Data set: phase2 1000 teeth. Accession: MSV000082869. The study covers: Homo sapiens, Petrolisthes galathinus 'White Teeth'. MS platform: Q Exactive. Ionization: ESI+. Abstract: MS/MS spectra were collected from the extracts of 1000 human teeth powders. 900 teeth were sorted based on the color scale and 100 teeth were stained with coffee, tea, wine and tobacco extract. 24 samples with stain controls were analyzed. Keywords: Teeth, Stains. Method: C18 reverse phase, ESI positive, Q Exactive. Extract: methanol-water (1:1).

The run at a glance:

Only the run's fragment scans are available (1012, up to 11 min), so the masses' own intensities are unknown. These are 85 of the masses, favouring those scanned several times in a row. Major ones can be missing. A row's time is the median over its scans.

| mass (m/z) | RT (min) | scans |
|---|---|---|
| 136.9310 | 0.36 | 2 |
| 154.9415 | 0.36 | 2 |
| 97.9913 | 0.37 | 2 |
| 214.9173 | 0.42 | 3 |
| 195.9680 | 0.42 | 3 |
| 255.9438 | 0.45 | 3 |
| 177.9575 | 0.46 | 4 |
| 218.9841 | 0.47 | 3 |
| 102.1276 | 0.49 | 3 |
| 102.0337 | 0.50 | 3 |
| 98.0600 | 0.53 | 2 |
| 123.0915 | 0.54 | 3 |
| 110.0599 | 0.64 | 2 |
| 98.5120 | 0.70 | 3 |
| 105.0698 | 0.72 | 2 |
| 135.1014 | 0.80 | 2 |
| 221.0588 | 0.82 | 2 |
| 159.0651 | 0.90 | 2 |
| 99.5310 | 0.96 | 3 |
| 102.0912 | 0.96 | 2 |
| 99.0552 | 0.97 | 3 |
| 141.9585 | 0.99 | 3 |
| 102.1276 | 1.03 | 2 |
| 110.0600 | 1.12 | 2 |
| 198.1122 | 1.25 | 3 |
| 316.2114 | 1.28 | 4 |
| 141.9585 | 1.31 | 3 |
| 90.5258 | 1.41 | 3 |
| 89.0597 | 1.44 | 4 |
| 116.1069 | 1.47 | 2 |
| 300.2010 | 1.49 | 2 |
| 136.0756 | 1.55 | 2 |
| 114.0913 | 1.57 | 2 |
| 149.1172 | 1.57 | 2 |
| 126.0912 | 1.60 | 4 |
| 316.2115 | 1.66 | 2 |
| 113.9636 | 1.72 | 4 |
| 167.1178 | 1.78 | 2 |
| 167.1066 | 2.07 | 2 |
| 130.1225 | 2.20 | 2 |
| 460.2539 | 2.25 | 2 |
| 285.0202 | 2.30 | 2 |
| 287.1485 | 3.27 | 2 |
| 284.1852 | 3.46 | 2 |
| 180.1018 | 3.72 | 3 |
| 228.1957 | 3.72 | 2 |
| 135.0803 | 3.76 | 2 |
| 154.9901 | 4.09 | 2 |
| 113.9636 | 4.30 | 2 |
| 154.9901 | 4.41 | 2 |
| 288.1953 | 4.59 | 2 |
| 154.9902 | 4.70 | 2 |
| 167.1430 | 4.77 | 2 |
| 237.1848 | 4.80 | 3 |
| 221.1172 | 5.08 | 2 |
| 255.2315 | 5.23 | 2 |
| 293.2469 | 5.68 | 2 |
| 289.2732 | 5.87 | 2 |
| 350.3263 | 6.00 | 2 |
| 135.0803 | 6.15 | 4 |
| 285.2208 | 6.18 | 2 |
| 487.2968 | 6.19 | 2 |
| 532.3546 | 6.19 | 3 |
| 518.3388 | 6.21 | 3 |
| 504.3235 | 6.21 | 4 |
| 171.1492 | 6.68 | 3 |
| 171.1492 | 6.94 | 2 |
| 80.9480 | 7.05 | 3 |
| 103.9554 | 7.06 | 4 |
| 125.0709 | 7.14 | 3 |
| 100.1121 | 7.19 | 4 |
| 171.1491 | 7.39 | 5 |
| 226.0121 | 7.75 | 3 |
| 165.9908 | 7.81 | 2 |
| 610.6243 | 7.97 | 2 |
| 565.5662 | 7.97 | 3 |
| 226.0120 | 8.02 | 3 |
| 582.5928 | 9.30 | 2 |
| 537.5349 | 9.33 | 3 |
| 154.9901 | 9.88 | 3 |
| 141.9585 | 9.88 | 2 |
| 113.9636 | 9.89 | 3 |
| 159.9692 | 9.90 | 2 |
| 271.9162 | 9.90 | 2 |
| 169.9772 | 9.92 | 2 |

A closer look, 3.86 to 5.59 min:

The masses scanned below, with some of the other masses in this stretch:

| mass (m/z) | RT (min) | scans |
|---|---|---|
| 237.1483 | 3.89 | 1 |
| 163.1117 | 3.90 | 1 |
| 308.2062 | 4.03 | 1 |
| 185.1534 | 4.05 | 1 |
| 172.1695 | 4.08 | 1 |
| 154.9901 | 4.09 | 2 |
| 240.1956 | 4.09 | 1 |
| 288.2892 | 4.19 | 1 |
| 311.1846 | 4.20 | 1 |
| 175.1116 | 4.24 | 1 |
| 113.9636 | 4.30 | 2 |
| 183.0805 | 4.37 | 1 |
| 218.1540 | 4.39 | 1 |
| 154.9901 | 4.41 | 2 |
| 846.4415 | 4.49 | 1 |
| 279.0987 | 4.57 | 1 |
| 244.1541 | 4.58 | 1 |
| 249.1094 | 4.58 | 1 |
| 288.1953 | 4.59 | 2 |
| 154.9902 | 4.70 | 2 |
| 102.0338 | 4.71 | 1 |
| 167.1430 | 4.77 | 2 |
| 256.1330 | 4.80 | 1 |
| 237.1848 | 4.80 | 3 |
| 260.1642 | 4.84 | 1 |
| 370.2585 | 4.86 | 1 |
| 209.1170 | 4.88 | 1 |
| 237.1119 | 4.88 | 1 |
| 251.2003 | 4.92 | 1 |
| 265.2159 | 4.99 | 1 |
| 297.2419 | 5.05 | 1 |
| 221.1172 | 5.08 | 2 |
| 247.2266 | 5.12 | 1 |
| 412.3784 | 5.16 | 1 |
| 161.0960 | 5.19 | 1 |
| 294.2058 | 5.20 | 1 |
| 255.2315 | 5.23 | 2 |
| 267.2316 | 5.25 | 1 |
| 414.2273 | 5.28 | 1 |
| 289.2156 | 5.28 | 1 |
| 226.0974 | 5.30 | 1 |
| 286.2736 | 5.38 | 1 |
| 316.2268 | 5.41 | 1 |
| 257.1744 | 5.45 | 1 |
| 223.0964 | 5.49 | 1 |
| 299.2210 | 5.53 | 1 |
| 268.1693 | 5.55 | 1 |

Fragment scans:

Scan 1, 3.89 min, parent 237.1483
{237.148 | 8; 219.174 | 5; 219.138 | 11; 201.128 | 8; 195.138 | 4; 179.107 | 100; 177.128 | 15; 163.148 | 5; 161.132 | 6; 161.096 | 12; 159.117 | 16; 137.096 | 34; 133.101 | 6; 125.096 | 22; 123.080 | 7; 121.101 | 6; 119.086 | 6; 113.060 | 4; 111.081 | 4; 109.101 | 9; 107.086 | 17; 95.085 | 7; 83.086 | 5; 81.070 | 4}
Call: Ion C14H21O3+, likely [M+H]+ of C14H20O3; structure open.
Fragment ions:
  237.148 = C14H21O3+ (precursor)
  219.138 = C14H19O2+
  201.128 = C14H17O+
  195.138 = C12H19O2+
  179.107 = C11H15O2+
  177.128 = C12H17O+
  163.148 = C12H19+
  161.132 = C12H17+
  161.096 = C11H13O+
  159.117 = C12H15+
  137.096 = C9H13O+
  133.101 = C10H13+
  125.096 = C8H13O+
  123.080 = C8H11O+
  121.101 = C9H13+
  119.086 = C9H11+
  113.060 = C6H9O2+
  111.081 = C7H11O+
  109.101 = C8H13+
  107.086 = C8H11+
  95.085 = C7H11+
  83.086 = C6H11+
  81.070 = C6H9+
Chance of each structure for C14H20O3 [M+H]+:
  CC(=O)C=C(C)C12OOC(C=C1C)CC2(C)C (0.34)
  CC(=O)C=C(C)C12OC1(C)C1OC1CC2(C)C (0.06)
  CC(=O)CCCC(C)=CC1CC(C)=CC(=O)O1 (0.04)
  other (0.56)

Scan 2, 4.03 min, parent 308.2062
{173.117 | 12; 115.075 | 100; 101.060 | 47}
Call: Ion C14H30NO6+, likely [M+NH4]+ of C14H26O6; structure open.
Fragment ions:
  173.117 = C9H17O3+
  115.075 = C6H11O2+
  101.060 = C5H9O2+

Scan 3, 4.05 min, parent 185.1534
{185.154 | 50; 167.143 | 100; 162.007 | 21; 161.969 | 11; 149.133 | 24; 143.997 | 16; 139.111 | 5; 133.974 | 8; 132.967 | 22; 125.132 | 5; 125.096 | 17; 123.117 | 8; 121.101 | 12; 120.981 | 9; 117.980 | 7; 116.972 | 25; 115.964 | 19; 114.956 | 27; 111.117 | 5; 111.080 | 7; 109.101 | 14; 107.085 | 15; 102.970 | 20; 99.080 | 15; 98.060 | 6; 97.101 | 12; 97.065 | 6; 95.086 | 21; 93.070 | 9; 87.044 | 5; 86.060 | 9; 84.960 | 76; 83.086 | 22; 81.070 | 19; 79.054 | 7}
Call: Ion C11H21O2+, likely [M+H]+ of C11H20O2; structure open.
Fragment ions:
  185.154 = C11H21O2+ (precursor)
  167.143 = C11H19O+
  149.133 = C11H17+
  139.111 = C9H15O+
  125.132 = C9H17+
  125.096 = C8H13O+
  123.117 = C9H15+
  121.101 = C9H13+
  111.117 = C8H15+
  111.080 = C7H11O+
  109.101 = C8H13+
  107.085 = C8H11+
  99.080 = C6H11O+
  97.101 = C7H13+
  97.065 = C6H9O+
  95.086 = C7H11+
  93.070 = C7H9+
  87.044 = C4H7O2+
  83.086 = C6H11+
  81.070 = C6H9+
  79.054 = C6H7+

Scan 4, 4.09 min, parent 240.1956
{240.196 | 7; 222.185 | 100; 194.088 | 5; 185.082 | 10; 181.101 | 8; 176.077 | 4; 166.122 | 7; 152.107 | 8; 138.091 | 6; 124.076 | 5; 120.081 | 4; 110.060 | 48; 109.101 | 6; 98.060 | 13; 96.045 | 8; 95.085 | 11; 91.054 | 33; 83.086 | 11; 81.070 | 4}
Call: Ion C14H26NO2+, likely [M+H]+ of C14H25NO2; structure open.
Fragment ions:
  240.196 = C14H26NO2+ (precursor)
  222.185 = C14H24NO+
  166.122 = C10H16NO+
  152.107 = C9H14NO+
  138.091 = C8H12NO+
  124.076 = C7H10NO+
  120.081 = C8H10N+
  110.060 = C6H8NO+
  109.101 = C8H13+
  98.060 = C5H8NO+
  96.045 = C5H6NO+
  95.085 = C7H11+
  91.054 = C7H7+
  83.086 = C6H11+
  81.070 = C6H9+

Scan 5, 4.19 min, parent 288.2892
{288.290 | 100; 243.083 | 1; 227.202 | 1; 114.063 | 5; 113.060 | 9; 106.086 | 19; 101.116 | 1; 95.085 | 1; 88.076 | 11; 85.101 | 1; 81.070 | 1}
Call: Ion formula C17H38NO2+; adduct and structure open.
Fragment ions:
  288.290 = C17H38NO2+ (precursor)
  95.085 = C7H11+
  85.101 = C6H13+
  81.070 = C6H9+

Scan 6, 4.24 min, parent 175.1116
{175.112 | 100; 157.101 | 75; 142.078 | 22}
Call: Ion C12H15O+, likely [M+H]+ of C12H14O; structure open.
Fragment ions:
  175.112 = C12H15O+ (precursor)
  157.101 = C12H13+
  142.078 = C11H10+•

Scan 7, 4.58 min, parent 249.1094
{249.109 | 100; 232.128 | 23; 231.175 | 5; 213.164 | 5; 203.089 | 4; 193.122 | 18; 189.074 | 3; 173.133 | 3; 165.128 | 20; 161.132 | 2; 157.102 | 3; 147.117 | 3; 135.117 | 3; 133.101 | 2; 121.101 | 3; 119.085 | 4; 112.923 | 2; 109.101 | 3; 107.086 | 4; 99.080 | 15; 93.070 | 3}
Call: Tentative composition C12H18NaO4+. This scan alone may not settle the call.
Fragment ions:
  249.109 = C12H18NaO4+ (precursor)
  165.128 = C11H17O+
  147.117 = C11H15+
  135.117 = C10H15+
  133.101 = C10H13+
  121.101 = C9H13+
  119.085 = C9H11+
  109.101 = C8H13+
  107.086 = C8H11+
  99.080 = C6H11O+
  93.070 = C7H9+
Chance of each structure for C12H18O4 [M+Na]+:
  CCCCOC(=O)C1=CC(=O)CC(C)(C)O1 (0.10)
  other (0.90)

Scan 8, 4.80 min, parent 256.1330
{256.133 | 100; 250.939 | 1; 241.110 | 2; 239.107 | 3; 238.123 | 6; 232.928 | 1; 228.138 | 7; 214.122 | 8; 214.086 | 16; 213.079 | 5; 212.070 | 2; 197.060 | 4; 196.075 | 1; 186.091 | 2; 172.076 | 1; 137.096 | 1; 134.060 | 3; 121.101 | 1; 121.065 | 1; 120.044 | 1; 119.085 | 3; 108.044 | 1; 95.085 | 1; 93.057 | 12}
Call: Ion C16H18NO2+, likely [M+H]+ of C16H17NO2; structure open.
Fragment ions:
  256.133 = C16H18NO2+ (precursor)
  241.110 = C15H15NO2+•
  239.107 = C16H15O2+
  238.123 = C16H16NO+
  228.138 = C15H18NO+
  214.122 = C14H16NO+
  214.086 = C13H12NO2+
  213.079 = C13H11NO2+•
  212.070 = C13H10NO2+
  197.060 = C13H9O2+
  196.075 = C13H10NO+
  186.091 = C12H12NO+
  172.076 = C11H10NO+
  137.096 = C9H13O+
  134.060 = C8H8NO+
  121.101 = C9H13+
  121.065 = C8H9O+
  120.044 = C7H6NO+
  119.085 = C9H11+
  108.044 = C6H6NO+
  95.085 = C7H11+
  93.057 = C6H7N+•

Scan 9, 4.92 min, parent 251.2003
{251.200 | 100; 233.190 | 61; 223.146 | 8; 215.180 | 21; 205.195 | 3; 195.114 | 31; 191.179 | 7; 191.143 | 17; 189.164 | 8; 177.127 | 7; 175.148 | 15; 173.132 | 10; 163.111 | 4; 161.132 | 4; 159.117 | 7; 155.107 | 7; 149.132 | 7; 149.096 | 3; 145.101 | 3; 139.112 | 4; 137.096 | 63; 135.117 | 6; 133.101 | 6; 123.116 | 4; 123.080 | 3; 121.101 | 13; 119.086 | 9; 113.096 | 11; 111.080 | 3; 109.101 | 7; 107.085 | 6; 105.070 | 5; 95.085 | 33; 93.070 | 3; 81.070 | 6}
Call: Ion formula C16H27O2+; adduct and structure open.
Fragment ions:
  251.200 = C16H27O2+ (precursor)
  233.190 = C16H25O+
  215.180 = C16H23+
  205.195 = C15H25+
  191.179 = C14H23+
  191.143 = C13H19O+
  189.164 = C14H21+
  177.127 = C12H17O+
  175.148 = C13H19+
  173.132 = C13H17+
  163.111 = C11H15O+
  161.132 = C12H17+
  155.107 = C9H15O2+
  149.132 = C11H17+
  149.096 = C10H13O+
  139.112 = C9H15O+
  137.096 = C9H13O+
  135.117 = C10H15+
  133.101 = C10H13+
  123.116 = C9H15+
  123.080 = C8H11O+
  121.101 = C9H13+
  119.086 = C9H11+
  113.096 = C7H13O+
  111.080 = C7H11O+
  109.101 = C8H13+
  107.085 = C8H11+
  105.070 = C8H9+
  95.085 = C7H11+
  93.070 = C7H9+
  81.070 = C6H9+

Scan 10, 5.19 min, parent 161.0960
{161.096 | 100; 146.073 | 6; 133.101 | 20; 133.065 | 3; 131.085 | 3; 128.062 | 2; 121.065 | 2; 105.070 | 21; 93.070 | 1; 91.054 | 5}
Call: Ion formula C11H13O+; adduct and structure open.
Fragment ions:
  161.096 = C11H13O+ (precursor)
  146.073 = C10H10O+•
  133.101 = C10H13+
  133.065 = C9H9O+
  131.085 = C10H11+
  121.065 = C8H9O+
  105.070 = C8H9+
  93.070 = C7H9+
  91.054 = C7H7+

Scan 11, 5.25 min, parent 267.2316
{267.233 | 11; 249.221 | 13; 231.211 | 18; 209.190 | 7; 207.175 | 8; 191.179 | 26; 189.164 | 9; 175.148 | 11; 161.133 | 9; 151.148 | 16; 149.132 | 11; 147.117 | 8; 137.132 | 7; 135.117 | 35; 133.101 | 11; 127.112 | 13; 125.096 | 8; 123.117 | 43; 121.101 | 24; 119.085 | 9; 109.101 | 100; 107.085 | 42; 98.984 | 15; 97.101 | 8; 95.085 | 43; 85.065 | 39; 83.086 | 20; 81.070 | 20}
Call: Ion C17H31O2+, likely [M+H]+ of C17H30O2; structure open.
Fragment ions:
  267.233 = C17H31O2+ (precursor)
  249.221 = C17H29O+
  231.211 = C17H27+
  209.190 = C14H25O+
  207.175 = C14H23O+
  191.179 = C14H23+
  189.164 = C14H21+
  151.148 = C11H19+
  149.132 = C11H17+
  137.132 = C10H17+
  135.117 = C10H15+
  133.101 = C10H13+
  127.112 = C8H15O+
  125.096 = C8H13O+
  123.117 = C9H15+
  121.101 = C9H13+
  119.085 = C9H11+
  109.101 = C8H13+
  107.085 = C8H11+
  97.101 = C7H13+
  95.085 = C7H11+
  85.065 = C5H9O+
  83.086 = C6H11+
  81.070 = C6H9+

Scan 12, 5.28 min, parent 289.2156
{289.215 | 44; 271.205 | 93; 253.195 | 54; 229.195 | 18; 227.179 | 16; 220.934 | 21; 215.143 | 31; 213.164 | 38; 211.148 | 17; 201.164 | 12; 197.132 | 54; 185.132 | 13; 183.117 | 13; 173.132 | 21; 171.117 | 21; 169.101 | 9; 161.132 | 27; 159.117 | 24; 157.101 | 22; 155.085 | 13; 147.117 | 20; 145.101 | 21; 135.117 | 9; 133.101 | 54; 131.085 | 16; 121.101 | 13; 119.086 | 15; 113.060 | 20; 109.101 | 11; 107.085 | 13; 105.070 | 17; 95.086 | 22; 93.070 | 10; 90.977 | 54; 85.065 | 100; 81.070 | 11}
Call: Ion formula C19H29O2+; adduct and structure open.
Fragment ions:
  289.215 = C19H29O2+ (precursor)
  271.205 = C19H27O+
  253.195 = C19H25+
  229.195 = C17H25+
  227.179 = C17H23+
  215.143 = C15H19O+
  213.164 = C16H21+
  211.148 = C16H19+
  201.164 = C15H21+
  185.132 = C14H17+
  173.132 = C13H17+
  171.117 = C13H15+
  161.132 = C12H17+
  159.117 = C12H15+
  157.101 = C12H13+
  155.085 = C12H11+
  147.117 = C11H15+
  145.101 = C11H13+
  135.117 = C10H15+
  133.101 = C10H13+
  131.085 = C10H11+
  121.101 = C9H13+
  119.086 = C9H11+
  113.060 = C6H9O2+
  109.101 = C8H13+
  107.085 = C8H11+
  105.070 = C8H9+
  95.086 = C7H11+
  93.070 = C7H9+
  85.065 = C5H9O+
  81.070 = C6H9+

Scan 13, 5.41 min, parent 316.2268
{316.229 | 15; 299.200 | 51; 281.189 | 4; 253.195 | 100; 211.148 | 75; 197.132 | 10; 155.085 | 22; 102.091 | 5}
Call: Ion formula C20H30NO2+; adduct and structure open.
Fragment ions:
  316.229 = C20H30NO2+ (precursor)
  299.200 = C20H27O2+
  281.189 = C20H25O+
  253.195 = C19H25+
  211.148 = C16H19+
  197.132 = C15H17+
  155.085 = C12H11+

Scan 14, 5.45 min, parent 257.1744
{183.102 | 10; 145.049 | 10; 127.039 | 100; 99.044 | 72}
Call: Ion C14H25O4+, likely [M+H]+ of C14H24O4; structure open.
Fragment ions:
  183.102 = C10H15O3+
  145.049 = C6H9O4+
  127.039 = C6H7O3+
  99.044 = C5H7O2+

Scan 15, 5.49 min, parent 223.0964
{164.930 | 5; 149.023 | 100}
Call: [M+H]+ of C12H14O4; a weak lead is Monobutyl phthalate, CCCCOC(=O)c1ccccc1C(=O)O or something close to it. Class: Benzene and substituted derivatives.
Fragment ions:
  149.023 = C8H5O3+
Chance of each structure for C12H14O4 [M+H]+:
  Monobutyl phthalate, CCCCOC(=O)c1ccccc1C(=O)O (0.38)
  Diethyl phthalate, CCOC(=O)c1ccccc1C(=O)OCC (0.11)
  other (0.51)

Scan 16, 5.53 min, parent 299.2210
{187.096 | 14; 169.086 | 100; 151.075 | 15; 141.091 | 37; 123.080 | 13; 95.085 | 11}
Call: Ion C17H31O4+, likely [M+H]+ of C17H30O4; structure open.
Fragment ions:
  187.096 = C9H15O4+
  169.086 = C9H13O3+
  151.075 = C9H11O2+
  141.091 = C8H13O2+
  123.080 = C8H11O+
  95.085 = C7H11+

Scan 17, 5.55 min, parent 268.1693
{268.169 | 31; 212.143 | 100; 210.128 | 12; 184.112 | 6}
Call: Ion formula C18H22NO+; adduct and structure open.
Fragment ions:
  268.169 = C18H22NO+ (precursor)
  212.143 = C15H18N+
  210.128 = C15H16N+
  184.112 = C13H14N+

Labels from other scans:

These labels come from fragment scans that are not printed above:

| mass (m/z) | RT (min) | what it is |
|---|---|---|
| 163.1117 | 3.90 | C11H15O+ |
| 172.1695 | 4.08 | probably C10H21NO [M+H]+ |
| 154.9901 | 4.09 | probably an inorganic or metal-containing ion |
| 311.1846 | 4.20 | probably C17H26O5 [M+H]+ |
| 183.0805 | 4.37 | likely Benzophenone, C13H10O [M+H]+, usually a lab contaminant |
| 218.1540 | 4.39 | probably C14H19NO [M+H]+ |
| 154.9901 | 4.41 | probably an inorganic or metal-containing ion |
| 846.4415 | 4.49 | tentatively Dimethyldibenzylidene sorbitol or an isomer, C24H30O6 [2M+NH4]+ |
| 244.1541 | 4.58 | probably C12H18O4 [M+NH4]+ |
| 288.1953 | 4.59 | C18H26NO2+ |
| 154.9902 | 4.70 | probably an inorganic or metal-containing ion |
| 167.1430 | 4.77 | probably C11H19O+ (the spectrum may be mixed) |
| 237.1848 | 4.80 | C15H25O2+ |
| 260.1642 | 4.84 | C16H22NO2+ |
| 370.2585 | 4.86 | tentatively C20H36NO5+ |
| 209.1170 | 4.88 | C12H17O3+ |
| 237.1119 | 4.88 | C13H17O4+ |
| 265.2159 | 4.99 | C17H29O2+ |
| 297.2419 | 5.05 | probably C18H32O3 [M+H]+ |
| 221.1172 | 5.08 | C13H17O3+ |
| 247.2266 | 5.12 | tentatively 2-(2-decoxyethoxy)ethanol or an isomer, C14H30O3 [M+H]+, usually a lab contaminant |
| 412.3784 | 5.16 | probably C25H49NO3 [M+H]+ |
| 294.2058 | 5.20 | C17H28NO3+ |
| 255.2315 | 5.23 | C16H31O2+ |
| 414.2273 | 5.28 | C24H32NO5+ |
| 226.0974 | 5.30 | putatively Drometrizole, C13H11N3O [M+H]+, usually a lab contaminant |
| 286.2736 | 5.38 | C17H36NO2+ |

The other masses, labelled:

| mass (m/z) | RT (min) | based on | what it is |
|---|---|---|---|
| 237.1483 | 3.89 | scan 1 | probably C14H20O3 [M+H]+ |
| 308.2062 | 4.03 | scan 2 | probably C14H26O6 [M+NH4]+ |
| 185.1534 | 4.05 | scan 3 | probably C11H20O2 [M+H]+ |
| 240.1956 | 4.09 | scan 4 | probably C14H25NO2 [M+H]+ |
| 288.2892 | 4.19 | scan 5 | C17H38NO2+ |
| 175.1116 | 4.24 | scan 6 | probably C12H14O [M+H]+ |
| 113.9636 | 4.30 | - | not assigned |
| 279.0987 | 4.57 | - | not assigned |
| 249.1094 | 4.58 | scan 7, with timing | probably [M+Na]+ of the molecule that gives 244.1541 (C12H18O4) |
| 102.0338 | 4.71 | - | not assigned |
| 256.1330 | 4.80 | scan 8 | probably C16H17NO2 [M+H]+ |
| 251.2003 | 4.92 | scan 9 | C16H27O2+ |
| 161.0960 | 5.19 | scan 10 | C11H13O+ |
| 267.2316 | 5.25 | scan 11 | probably C17H30O2 [M+H]+ |
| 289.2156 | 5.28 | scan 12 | C19H29O2+ |
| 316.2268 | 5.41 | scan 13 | C20H30NO2+ |
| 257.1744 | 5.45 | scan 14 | probably C14H24O4 [M+H]+ |
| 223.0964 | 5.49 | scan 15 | tentatively Monobutyl phthalate or an isomer, C12H14O4 [M+H]+, usually a lab contaminant |
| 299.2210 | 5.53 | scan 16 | probably C17H30O4 [M+H]+ |
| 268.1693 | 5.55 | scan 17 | C18H22NO+ |

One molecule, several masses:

- At 4.58 min, 2 masses probably come from one molecule, C12H18O4: 244.1541 [M+NH4]+ and 249.1094 [M+Na]+.